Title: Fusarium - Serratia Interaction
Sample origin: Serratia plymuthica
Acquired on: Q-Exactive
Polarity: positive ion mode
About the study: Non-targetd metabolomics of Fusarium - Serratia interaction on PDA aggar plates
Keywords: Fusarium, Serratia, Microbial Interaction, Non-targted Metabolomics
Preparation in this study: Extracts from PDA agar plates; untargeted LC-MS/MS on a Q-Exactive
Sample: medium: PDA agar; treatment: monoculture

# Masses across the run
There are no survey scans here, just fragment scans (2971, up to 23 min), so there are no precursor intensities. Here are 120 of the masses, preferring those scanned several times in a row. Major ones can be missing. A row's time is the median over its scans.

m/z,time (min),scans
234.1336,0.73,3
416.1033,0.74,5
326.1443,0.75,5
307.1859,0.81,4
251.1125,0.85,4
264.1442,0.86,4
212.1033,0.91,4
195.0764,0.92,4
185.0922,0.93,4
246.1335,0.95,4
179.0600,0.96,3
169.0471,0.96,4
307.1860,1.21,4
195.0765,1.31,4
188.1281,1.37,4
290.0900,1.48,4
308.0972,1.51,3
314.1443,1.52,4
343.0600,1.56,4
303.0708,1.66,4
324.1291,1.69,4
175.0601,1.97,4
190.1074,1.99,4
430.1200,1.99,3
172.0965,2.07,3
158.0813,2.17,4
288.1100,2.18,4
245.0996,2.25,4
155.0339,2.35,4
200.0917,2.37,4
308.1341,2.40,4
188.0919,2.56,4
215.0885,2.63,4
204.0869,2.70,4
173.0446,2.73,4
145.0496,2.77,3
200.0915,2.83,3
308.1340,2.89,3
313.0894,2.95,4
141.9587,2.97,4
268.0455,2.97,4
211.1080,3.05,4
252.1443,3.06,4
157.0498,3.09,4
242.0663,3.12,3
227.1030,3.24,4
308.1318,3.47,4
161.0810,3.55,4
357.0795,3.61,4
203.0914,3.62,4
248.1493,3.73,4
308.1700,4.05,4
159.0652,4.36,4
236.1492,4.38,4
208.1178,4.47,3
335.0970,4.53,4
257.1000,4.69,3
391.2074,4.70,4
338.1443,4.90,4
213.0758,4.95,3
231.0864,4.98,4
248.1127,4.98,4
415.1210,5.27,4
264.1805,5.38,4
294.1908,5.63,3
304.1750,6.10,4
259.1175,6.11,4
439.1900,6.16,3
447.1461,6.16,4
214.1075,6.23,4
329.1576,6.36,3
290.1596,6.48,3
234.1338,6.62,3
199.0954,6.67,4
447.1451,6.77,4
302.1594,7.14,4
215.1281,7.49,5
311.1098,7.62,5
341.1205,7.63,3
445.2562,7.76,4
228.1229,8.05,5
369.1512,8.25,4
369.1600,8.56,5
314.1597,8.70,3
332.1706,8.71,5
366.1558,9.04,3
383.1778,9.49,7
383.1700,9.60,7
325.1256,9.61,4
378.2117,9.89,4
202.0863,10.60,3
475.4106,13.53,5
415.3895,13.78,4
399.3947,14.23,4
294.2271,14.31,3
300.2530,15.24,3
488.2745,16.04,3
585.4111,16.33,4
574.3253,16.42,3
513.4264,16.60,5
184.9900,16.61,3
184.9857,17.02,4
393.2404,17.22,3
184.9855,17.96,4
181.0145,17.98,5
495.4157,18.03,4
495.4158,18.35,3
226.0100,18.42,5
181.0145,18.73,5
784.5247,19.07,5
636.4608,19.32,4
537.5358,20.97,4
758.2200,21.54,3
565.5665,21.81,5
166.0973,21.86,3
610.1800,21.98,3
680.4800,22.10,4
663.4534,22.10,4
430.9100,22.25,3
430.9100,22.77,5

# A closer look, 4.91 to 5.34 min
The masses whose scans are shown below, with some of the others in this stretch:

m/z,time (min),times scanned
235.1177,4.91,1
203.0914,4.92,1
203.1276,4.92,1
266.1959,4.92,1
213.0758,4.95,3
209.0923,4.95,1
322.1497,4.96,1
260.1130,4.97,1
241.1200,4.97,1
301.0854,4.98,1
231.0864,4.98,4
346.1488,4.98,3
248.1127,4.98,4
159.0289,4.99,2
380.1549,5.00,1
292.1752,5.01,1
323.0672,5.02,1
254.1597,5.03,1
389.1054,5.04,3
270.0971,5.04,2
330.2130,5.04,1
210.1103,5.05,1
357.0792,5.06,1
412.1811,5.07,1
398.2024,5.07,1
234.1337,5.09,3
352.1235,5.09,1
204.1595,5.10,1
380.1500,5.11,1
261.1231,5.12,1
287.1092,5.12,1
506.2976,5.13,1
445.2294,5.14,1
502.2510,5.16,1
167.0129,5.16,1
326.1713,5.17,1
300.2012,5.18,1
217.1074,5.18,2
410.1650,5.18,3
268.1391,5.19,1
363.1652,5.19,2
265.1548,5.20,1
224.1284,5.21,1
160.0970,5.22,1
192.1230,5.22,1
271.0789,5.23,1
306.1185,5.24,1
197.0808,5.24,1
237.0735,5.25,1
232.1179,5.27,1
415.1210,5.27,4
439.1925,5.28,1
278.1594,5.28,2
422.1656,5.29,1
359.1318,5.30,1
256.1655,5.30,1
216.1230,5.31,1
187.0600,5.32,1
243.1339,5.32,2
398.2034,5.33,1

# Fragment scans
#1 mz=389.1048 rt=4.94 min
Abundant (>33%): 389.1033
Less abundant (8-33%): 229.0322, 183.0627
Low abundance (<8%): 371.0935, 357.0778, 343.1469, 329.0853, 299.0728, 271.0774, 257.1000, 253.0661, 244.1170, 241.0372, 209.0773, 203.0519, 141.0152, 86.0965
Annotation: Ion C14H22NaO11+, likely [M+Na]+ of C14H22O11; structure open. Confidence 0.79.
Peak formulas, by exact mass: m/z 183.0627 C7H12NaO4+; m/z 229.0322 C7H10NaO7+; m/z 257.1000 C10H18NaO6+; m/z 371.0935 C14H20NaO10+ (H2O lost); m/z 389.1033 C14H22NaO11+ precursor

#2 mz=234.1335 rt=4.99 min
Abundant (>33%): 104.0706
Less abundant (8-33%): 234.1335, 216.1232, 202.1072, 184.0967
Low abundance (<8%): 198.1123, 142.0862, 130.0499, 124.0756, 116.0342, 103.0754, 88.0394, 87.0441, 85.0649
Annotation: Tentatively Methyl pantothenate, COC(=O)CCNC(=O)C(O)C(C)(C)CO (C10H19NO5, [M+H]+). Confidence 0.64.
Structure candidates for C10H19NO5 [M+H]+, most likely first: Methyl pantothenate, COC(=O)CCNC(=O)C(O)C(C)(C)CO 0.64; none of these 0.36
Peak formulas, by exact mass: m/z 85.0649 C5H9O+; m/z 88.0394 C3H6NO2+; m/z 104.0706 C4H10NO2+; m/z 124.0756 C7H10NO+; m/z 130.0499 C5H8NO3+; m/z 184.0967 C9H14NO3+; m/z 198.1123 C10H16NO3+ (2 H2O lost); m/z 202.1072 C9H16NO4+ (CH4O lost); m/z 216.1232 C10H18NO4+ (H2O lost); m/z 234.1335 C10H20NO5+ precursor

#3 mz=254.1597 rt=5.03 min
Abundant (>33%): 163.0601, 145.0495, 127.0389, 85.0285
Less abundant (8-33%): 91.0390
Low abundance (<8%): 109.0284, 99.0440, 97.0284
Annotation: Ion C10H24NO6+, likely [M+NH4]+ of C10H20O6; structure open. Some main peaks are unassigned, so the spectrum may be mixed.

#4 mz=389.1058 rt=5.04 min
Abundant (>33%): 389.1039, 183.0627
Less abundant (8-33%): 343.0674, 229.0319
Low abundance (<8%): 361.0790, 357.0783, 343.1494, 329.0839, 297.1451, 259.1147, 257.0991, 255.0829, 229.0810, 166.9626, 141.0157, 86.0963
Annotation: Ion C14H22NaO11+, likely [M+Na]+ of C14H22O11; structure open. Confidence 0.95.
Peak formulas, by exact mass: m/z 141.0157 C4H6NaO4+; m/z 183.0627 C7H12NaO4+; m/z 229.0319 C7H10NaO7+; m/z 255.0829 C10H16NaO6+; m/z 257.0991 C10H18NaO6+; m/z 329.0839 C12H18NaO9+ (C2H4O2 lost); m/z 357.0783 C13H18NaO10+ (CH4O lost); m/z 389.1039 C14H22NaO11+ precursor

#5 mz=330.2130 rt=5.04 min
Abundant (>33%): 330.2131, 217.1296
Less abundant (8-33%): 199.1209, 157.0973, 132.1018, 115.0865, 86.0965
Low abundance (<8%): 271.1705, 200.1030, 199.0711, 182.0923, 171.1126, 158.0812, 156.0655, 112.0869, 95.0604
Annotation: Ion formula probably C14H28N5O4+. Confidence 0.77.
Peak formulas, by exact mass: m/z 86.0965 C5H12N+; m/z 95.0604 C5H7N2+; m/z 112.0869 C5H10N3+; m/z 115.0865 C5H11N2O+; m/z 132.1018 C6H14NO2+; m/z 157.0973 C7H13N2O2+; m/z 158.0812 C7H12NO3+; m/z 182.0923 C8H12N3O2+; m/z 199.0711 C8H11N2O4+; m/z 200.1030 C8H14N3O3+; m/z 217.1296 C8H17N4O3+; m/z 330.2131 C14H28N5O4+ precursor

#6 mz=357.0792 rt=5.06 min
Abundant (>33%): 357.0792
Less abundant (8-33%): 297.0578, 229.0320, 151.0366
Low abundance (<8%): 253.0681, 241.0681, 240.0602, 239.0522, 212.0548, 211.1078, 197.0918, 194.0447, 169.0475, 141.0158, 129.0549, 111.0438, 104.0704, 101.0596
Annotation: Ion C13H18NaO10+, likely [M+Na]+ of C13H18O10; structure open. Confidence 0.98. Likely class: Carboxylic acids and derivatives.
Peak formulas, by exact mass: m/z 101.0596 C5H9O2+; m/z 111.0438 C6H7O2+; m/z 141.0158 C4H6NaO4+; m/z 151.0366 C6H8NaO3+; m/z 169.0475 C6H10NaO4+; m/z 229.0320 C7H10NaO7+; m/z 239.0522 C9H12NaO6+; m/z 241.0681 C9H14NaO6+; m/z 253.0681 C10H14NaO6+; m/z 297.0578 C11H14NaO8+ (C2H4O2 lost); m/z 357.0792 C13H18NaO10+ precursor

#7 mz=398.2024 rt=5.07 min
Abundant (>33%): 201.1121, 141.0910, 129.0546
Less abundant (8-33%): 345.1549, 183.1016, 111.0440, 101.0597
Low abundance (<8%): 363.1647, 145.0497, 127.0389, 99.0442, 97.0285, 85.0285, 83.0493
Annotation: Ion C16H32NO10+, likely [M+NH4]+ of C16H28O10; structure open. Confidence 0.97.
Peak formulas, by exact mass: m/z 83.0493 C5H7O+; m/z 85.0285 C4H5O2+; m/z 97.0285 C5H5O2+; m/z 101.0597 C5H9O2+; m/z 111.0440 C6H7O2+; m/z 127.0389 C6H7O3+; m/z 129.0546 C6H9O3+; m/z 141.0910 C8H13O2+; m/z 145.0497 C6H9O4+; m/z 183.1016 C10H15O3+; m/z 201.1121 C10H17O4+; m/z 345.1549 C16H25O8+ (2 H2O + NH3 lost); m/z 363.1647 C16H27O9+ (H2O + NH3 lost)

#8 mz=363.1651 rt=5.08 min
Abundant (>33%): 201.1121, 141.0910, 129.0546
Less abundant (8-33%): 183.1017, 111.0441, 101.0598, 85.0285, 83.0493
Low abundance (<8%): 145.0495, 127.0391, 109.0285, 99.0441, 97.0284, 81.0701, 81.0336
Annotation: Ion formula C16H27O9+; adduct and structure open. Confidence 0.99.
Peak formulas, by exact mass: m/z 81.0336 C5H5O+; m/z 83.0493 C5H7O+; m/z 85.0285 C4H5O2+; m/z 97.0284 C5H5O2+; m/z 99.0441 C5H7O2+; m/z 101.0598 C5H9O2+; m/z 109.0285 C6H5O2+; m/z 111.0441 C6H7O2+; m/z 127.0391 C6H7O3+; m/z 129.0546 C6H9O3+; m/z 141.0910 C8H13O2+; m/z 183.1017 C10H15O3+; m/z 201.1121 C10H17O4+

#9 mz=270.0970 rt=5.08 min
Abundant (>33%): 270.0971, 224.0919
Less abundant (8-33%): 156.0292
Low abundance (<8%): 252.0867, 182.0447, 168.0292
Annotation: Ion C12H16NO6+, likely [M+H]+ of C12H15NO6; structure open. Confidence 0.98.
Structure candidates for C12H15NO6 [M+H]+, most likely first: CC(C)CC(NC(=O)c1ccc(C(=O)O)o1)C(=O)O (in silico) 0.09; CC(C)CC(C(=O)O)N1C(=O)C=C(C(=O)O)CC1=O 0.07; CC(C)CC(NC(=O)c1cc(=O)c(O)co1)C(=O)O (in silico) 0.07; none of these 0.77
Peak formulas, by exact mass: m/z 156.0292 C6H6NO4+; m/z 168.0292 C7H6NO4+; m/z 224.0919 C11H14NO4+ (CH2O2 lost); m/z 270.0971 C12H16NO6+ precursor

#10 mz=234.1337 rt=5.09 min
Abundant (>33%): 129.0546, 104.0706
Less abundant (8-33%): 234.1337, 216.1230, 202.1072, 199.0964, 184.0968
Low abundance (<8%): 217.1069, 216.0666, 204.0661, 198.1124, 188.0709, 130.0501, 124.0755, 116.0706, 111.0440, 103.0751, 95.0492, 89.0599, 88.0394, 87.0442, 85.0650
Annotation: [M+H]+ of C10H19NO5; a weak lead is Methyl pantothenate, COC(=O)CCNC(=O)C(O)C(C)(C)CO or something close to it. Confidence 0.51. Likely class: Carboxylic acids and derivatives.
Structure candidates for C10H19NO5 [M+H]+, most likely first: Methyl pantothenate, COC(=O)CCNC(=O)C(O)C(C)(C)CO 0.43; none of these 0.57
Peak formulas, by exact mass: m/z 88.0394 C3H6NO2+; m/z 89.0599 C4H9O2+; m/z 104.0706 C4H10NO2+; m/z 111.0440 C6H7O2+; m/z 124.0755 C7H10NO+; m/z 129.0546 C6H9O3+; m/z 130.0501 C5H8NO3+; m/z 184.0968 C9H14NO3+; m/z 198.1124 C10H16NO3+ (2 H2O lost); m/z 199.0964 C10H15O4+ (H2O + NH3 lost); m/z 202.1072 C9H16NO4+ (CH4O lost); m/z 216.1230 C10H18NO4+ (H2O lost); m/z 217.1069 C10H17O5+ (NH3 lost); m/z 234.1337 C10H20NO5+ precursor

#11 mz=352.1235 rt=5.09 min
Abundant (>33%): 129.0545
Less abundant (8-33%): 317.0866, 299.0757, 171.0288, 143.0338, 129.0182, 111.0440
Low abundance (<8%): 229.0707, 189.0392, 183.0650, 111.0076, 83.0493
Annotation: Ion formula C13H22NO10+; adduct and structure open. Confidence 0.99.
Peak formulas, by exact mass: m/z 111.0440 C6H7O2+; m/z 129.0182 C5H5O4+; m/z 129.0545 C6H9O3+; m/z 143.0338 C6H7O4+; m/z 171.0288 C7H7O5+; m/z 189.0392 C7H9O6+; m/z 229.0707 C10H13O6+; m/z 299.0757 C13H15O8+ (2 H2O + NH3 lost); m/z 317.0866 C13H17O9+ (H2O + NH3 lost)

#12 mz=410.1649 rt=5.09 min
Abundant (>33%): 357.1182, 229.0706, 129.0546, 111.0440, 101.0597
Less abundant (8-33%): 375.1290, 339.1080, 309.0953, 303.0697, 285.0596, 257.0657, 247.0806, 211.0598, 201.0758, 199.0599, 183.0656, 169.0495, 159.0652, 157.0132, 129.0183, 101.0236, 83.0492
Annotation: Ion C16H28NO11+, likely [M+NH4]+ of C16H24O11; structure open. Confidence 0.82.
Peak formulas, by exact mass: m/z 83.0492 C5H7O+; m/z 101.0236 C4H5O3+; m/z 101.0597 C5H9O2+; m/z 111.0440 C6H7O2+; m/z 129.0183 C5H5O4+; m/z 129.0546 C6H9O3+; m/z 157.0132 C6H5O5+; m/z 159.0652 C7H11O4+; m/z 169.0495 C8H9O4+; m/z 183.0656 C9H11O4+; m/z 199.0599 C9H11O5+; m/z 201.0758 C9H13O5+; m/z 211.0598 C10H11O5+; m/z 229.0706 C10H13O6+; m/z 247.0806 C10H15O7+; m/z 309.0953 C15H17O7+; m/z 339.1080 C16H19O8+; m/z 357.1182 C16H21O9+ (2 H2O + NH3 lost); m/z 375.1290 C16H23O10+ (H2O + NH3 lost)

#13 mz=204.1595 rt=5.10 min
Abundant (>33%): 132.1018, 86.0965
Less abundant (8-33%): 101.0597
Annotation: Ion C10H22NO3+, likely [M+H]+ of C10H21NO3; structure open. Confidence 0.98.
Peak formulas, by exact mass: m/z 86.0965 C5H12N+; m/z 101.0597 C5H9O2+; m/z 132.1018 C6H14NO2+ (C4H8O lost)

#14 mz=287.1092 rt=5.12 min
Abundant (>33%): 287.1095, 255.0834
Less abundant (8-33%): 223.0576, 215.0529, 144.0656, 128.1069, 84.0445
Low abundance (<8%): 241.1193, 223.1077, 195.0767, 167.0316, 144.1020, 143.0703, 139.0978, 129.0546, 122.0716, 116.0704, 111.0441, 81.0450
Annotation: Mass differences fit CH4O to 255.0834. Low-mass fragments fit 143.0703 C7H11O3+, 84.0445 C4H6NO+, 81.0450 C4H5N2+. No formula scored well. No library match.

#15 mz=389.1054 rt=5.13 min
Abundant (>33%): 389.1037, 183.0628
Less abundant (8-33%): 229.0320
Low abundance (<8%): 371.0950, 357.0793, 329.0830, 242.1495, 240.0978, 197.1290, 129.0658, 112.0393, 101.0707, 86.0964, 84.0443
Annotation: Ion C14H22NaO11+, likely [M+Na]+ of C14H22O11; structure open. Confidence 0.79.
Peak formulas, by exact mass: m/z 183.0628 C7H12NaO4+; m/z 229.0320 C7H10NaO7+; m/z 329.0830 C12H18NaO9+ (C2H4O2 lost); m/z 357.0793 C13H18NaO10+ (CH4O lost); m/z 371.0950 C14H20NaO10+ (H2O lost); m/z 389.1037 C14H22NaO11+ precursor

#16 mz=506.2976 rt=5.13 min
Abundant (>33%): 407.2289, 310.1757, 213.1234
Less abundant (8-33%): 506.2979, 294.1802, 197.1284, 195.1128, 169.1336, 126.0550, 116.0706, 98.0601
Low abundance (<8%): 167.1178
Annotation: Ion C25H40N5O6+, likely [M+H]+ of C25H39N5O6; structure open. Confidence 0.98.
Structure candidates for C25H39N5O6 [M+H]+, most likely first: CC(C)C(N)C(=O)N1CCCC1C(=O)N1CCCC1C(=O)N1CCCC1C(=O)N1CCCC1C(=O)O (in silico) 0.20; none of these 0.80
Peak formulas, by exact mass: m/z 98.0601 C5H8NO+; m/z 116.0706 C5H10NO2+; m/z 126.0550 C6H8NO2+; m/z 167.1178 C9H15N2O+; m/z 169.1336 C9H17N2O+; m/z 195.1128 C10H15N2O2+; m/z 197.1284 C10H17N2O2+; m/z 213.1234 C10H17N2O3+; m/z 294.1802 C15H24N3O3+; m/z 310.1757 C15H24N3O4+; m/z 407.2289 C20H31N4O5+ (C5H9NO lost); m/z 506.2979 C25H40N5O6+ precursor

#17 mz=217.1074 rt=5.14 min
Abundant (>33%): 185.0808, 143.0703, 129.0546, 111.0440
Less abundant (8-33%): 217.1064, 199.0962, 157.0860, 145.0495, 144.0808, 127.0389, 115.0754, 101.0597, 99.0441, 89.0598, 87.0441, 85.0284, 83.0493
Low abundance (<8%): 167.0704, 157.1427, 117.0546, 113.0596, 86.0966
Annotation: Ion formula probably C10H17O5+. Confidence 0.69.
Peak formulas, by exact mass: m/z 83.0493 C5H7O+; m/z 85.0284 C4H5O2+; m/z 87.0441 C4H7O2+; m/z 89.0598 C4H9O2+; m/z 99.0441 C5H7O2+; m/z 101.0597 C5H9O2+; m/z 111.0440 C6H7O2+; m/z 113.0596 C6H9O2+; m/z 115.0754 C6H11O2+; m/z 117.0546 C5H9O3+; m/z 127.0389 C6H7O3+ (C4H10O2 lost); m/z 129.0546 C6H9O3+ (C4H8O2 lost); m/z 143.0703 C7H11O3+ (C3H6O2 lost); m/z 145.0495 C6H9O4+ (C4H8O lost); m/z 157.0860 C8H13O3+ (C2H4O2 lost); m/z 167.0704 C9H11O3+; m/z 185.0808 C9H13O4+ (CH4O lost); m/z 199.0962 C10H15O4+ (H2O lost); m/z 217.1064 C10H17O5+ precursor

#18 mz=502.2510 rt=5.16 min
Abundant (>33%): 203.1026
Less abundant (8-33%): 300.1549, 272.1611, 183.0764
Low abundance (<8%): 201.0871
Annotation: Ion C21H36N5O9+, likely [M+H]+ of C21H35N5O9; structure open. Confidence 0.97.
Peak formulas, by exact mass: m/z 183.0764 C8H11N2O3+; m/z 201.0871 C8H13N2O4+; m/z 203.1026 C8H15N2O4+; m/z 272.1611 C12H22N3O4+; m/z 300.1549 C13H22N3O5+

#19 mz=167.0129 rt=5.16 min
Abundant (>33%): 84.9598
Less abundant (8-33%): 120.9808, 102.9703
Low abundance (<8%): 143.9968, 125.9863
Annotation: Likely inorganic or metal-containing ion. Confidence 0.80.

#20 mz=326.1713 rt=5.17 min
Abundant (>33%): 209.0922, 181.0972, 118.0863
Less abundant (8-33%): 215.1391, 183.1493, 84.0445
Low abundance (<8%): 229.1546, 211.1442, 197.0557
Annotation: Ion C15H24N3O5+, likely [M+H]+ of C15H23N3O5; structure open. Confidence 0.89.
Structure candidates, most likely first: CC(C)C(NC(=O)C1CCCN1C(=O)C1CCC(=O)N1)C(=O)O as [M+H]+ (in silico) 0.16; Glu-Pro-Val, CC(C)C(NC(=O)C1CCCN1C(=O)C(N)CCC(=O)O)C(=O)O as [M+H-H2O]+ 0.08; none of these 0.76
Peak formulas, by exact mass: m/z 84.0445 C4H6NO+; m/z 118.0863 C5H12NO2+; m/z 181.0972 C9H13N2O2+; m/z 183.1493 C10H19N2O+; m/z 197.0557 C8H9N2O4+; m/z 209.0922 C10H13N2O3+; m/z 211.1442 C11H19N2O2+; m/z 215.1391 C10H19N2O3+

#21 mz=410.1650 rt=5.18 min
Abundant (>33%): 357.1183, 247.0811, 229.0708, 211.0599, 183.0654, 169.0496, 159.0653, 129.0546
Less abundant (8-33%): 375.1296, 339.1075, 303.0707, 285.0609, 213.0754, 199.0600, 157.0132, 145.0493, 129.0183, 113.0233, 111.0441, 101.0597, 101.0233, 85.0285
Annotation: Ion C16H28NO11+, likely [M+NH4]+ of C16H24O11; structure open. Confidence 0.82.
Peak formulas, by exact mass: m/z 85.0285 C4H5O2+; m/z 101.0233 C4H5O3+; m/z 101.0597 C5H9O2+; m/z 111.0441 C6H7O2+; m/z 113.0233 C5H5O3+; m/z 129.0183 C5H5O4+; m/z 129.0546 C6H9O3+; m/z 145.0493 C6H9O4+; m/z 157.0132 C6H5O5+; m/z 159.0653 C7H11O4+; m/z 169.0496 C8H9O4+; m/z 183.0654 C9H11O4+; m/z 199.0600 C9H11O5+; m/z 211.0599 C10H11O5+; m/z 213.0754 C10H13O5+; m/z 229.0708 C10H13O6+; m/z 247.0811 C10H15O7+; m/z 339.1075 C16H19O8+; m/z 357.1183 C16H21O9+ (2 H2O + NH3 lost); m/z 375.1296 C16H23O10+ (H2O + NH3 lost)

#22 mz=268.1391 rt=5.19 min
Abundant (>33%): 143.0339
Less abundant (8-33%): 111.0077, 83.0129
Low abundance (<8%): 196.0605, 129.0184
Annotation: Ion C10H22NO7+, likely [M+NH4]+ of C10H18O7; structure open. Confidence 0.99.
Peak formulas, by exact mass: m/z 83.0129 C4H3O2+; m/z 111.0077 C5H3O3+; m/z 143.0339 C6H7O4+

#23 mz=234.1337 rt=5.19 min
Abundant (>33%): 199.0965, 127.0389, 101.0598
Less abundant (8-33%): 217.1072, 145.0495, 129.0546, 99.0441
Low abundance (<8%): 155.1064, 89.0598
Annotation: Ion C10H20NO5+, likely [M+NH4]+ of C10H16O5; structure open. Confidence 0.99.
Peak formulas, by exact mass: m/z 99.0441 C5H7O2+; m/z 101.0598 C5H9O2+; m/z 127.0389 C6H7O3+; m/z 129.0546 C6H9O3+; m/z 145.0495 C6H9O4+ (C4H11NO lost); m/z 155.1064 C9H15O2+ (CH5NO3 lost); m/z 199.0965 C10H15O4+ (H2O + NH3 lost); m/z 217.1072 C10H17O5+ (NH3 lost)

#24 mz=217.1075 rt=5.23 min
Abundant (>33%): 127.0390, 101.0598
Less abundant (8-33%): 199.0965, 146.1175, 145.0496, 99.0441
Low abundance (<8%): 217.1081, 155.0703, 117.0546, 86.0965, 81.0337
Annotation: Ion formula probably C10H17O5+. Confidence 0.51.
Peak formulas, by exact mass: m/z 81.0337 C5H5O+; m/z 99.0441 C5H7O2+; m/z 101.0598 C5H9O2+; m/z 117.0546 C5H9O3+; m/z 127.0390 C6H7O3+ (C4H10O2 lost); m/z 145.0496 C6H9O4+ (C4H8O lost); m/z 199.0965 C10H15O4+ (H2O lost); m/z 217.1081 C10H17O5+ precursor

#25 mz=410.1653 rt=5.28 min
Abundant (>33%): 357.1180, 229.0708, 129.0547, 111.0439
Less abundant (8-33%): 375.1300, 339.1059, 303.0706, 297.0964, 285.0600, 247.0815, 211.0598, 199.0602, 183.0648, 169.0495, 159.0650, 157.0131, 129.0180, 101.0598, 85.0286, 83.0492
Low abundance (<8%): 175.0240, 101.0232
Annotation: Ion C16H28NO11+, likely [M+NH4]+ of C16H24O11; structure open. Confidence 0.82.
Peak formulas, by exact mass: m/z 83.0492 C5H7O+; m/z 85.0286 C4H5O2+; m/z 101.0232 C4H5O3+; m/z 101.0598 C5H9O2+; m/z 111.0439 C6H7O2+; m/z 129.0180 C5H5O4+; m/z 129.0547 C6H9O3+; m/z 157.0131 C6H5O5+; m/z 159.0650 C7H11O4+; m/z 169.0495 C8H9O4+; m/z 175.0240 C6H7O6+; m/z 183.0648 C9H11O4+; m/z 199.0602 C9H11O5+; m/z 211.0598 C10H11O5+; m/z 229.0708 C10H13O6+; m/z 247.0815 C10H15O7+; m/z 297.0964 C14H17O7+; m/z 339.1059 C16H19O8+; m/z 357.1180 C16H21O9+ (2 H2O + NH3 lost); m/z 375.1300 C16H23O10+ (H2O + NH3 lost)

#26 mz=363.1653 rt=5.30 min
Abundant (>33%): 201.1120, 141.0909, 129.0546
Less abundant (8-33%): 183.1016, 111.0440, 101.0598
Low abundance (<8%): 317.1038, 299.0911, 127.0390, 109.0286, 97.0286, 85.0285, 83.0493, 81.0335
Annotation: Ion formula C16H27O9+; adduct and structure open. Confidence 0.99.
Peak formulas, by exact mass: m/z 83.0493 C5H7O+; m/z 85.0285 C4H5O2+; m/z 101.0598 C5H9O2+; m/z 111.0440 C6H7O2+; m/z 127.0390 C6H7O3+; m/z 129.0546 C6H9O3+; m/z 141.0909 C8H13O2+; m/z 183.1016 C10H15O3+; m/z 201.1120 C10H17O4+

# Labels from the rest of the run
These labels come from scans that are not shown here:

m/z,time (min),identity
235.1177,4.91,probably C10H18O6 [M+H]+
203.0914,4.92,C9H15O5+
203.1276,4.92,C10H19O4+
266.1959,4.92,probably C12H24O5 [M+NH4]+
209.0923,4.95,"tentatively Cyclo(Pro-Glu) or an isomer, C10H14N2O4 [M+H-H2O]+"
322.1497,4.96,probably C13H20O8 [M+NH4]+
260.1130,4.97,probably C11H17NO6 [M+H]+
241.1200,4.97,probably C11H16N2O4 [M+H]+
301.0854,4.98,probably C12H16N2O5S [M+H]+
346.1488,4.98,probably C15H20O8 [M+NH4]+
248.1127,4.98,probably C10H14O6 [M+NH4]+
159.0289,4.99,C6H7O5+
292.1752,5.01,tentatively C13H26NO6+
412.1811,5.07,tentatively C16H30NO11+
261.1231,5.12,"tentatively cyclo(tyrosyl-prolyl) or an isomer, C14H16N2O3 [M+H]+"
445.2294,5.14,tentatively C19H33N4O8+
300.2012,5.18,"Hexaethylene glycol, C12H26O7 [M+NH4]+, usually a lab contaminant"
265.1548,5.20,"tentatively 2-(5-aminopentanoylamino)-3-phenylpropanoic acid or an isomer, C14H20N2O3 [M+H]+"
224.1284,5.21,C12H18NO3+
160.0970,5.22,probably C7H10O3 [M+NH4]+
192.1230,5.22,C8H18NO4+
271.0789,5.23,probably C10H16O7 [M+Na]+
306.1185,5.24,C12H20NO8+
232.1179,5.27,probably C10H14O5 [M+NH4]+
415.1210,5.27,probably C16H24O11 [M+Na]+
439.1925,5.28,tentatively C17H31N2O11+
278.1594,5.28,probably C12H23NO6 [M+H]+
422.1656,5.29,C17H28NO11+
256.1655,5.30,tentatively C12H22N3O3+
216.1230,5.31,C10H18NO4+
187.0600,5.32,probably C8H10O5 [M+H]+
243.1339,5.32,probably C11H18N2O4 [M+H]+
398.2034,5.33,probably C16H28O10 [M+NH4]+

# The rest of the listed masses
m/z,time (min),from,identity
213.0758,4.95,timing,probably [M+H-H2O]+ of the molecule that gives 248.1127 (C10H14O6)
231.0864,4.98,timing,probably [M+H]+ of the molecule that gives 248.1127 (C10H14O6)
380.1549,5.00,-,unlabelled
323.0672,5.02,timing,probably [M+Na]+ of the molecule that gives 301.0854 (C12H16N2O5S)
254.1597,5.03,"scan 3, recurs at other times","probably C10H20O6 [M+NH4]+ (the spectrum may be mixed) (perhaps background, or a peak's tail)"
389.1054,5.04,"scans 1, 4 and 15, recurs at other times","probably C14H22O11 [M+Na]+ (perhaps background, or a peak's tail)"
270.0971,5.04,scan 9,probably C12H15NO6 [M+H]+
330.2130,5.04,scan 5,tentatively C14H28N5O4+
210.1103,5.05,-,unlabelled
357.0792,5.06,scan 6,probably C13H18O10 [M+Na]+
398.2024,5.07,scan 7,probably C16H28O10 [M+NH4]+
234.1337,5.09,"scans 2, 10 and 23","tentatively Methyl pantothenate, C10H19NO5 [M+H]+"
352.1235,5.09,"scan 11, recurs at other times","C13H22NO10+ (perhaps background, or a peak's tail)"
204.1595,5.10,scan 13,probably C10H21NO3 [M+H]+
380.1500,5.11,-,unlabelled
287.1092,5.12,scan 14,unlabelled
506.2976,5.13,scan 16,probably C25H39N5O6 [M+H]+
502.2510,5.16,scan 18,probably C21H35N5O9 [M+H]+
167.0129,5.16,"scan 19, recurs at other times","probably an inorganic or metal-containing ion (perhaps background, or a peak's tail)"
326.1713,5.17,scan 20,probably C15H23N3O5 [M+H]+
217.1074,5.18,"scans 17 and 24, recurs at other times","tentatively C10H17O5+ (perhaps background, or a peak's tail)"
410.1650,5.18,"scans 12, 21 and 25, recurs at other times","probably C16H24O11 [M+NH4]+ (perhaps background, or a peak's tail)"
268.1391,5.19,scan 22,probably C10H18O7 [M+NH4]+
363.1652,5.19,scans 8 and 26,C16H27O9+
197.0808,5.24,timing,probably [M+H-H2O]+ of the molecule that gives 232.1179 (C10H14O5)
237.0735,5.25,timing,probably [M+Na]+ of the molecule that gives 232.1179 (C10H14O5)
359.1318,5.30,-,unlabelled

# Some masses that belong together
- At 4.98 min, 2 masses probably come from one molecule, C12H16N2O5S: 301.0854 [M+H]+ and 323.0672 [M+Na]+.
- At 4.98 min, 3 masses probably come from one molecule, C10H14O6: 248.1127 [M+NH4]+, 231.0864 [M+H]+ and 213.0758 [M+H-H2O]+.
- At 5.27 min, 3 masses probably come from one molecule, C10H14O5: 232.1179 [M+NH4]+, 237.0735 [M+Na]+ and 197.0808 [M+H-H2O]+.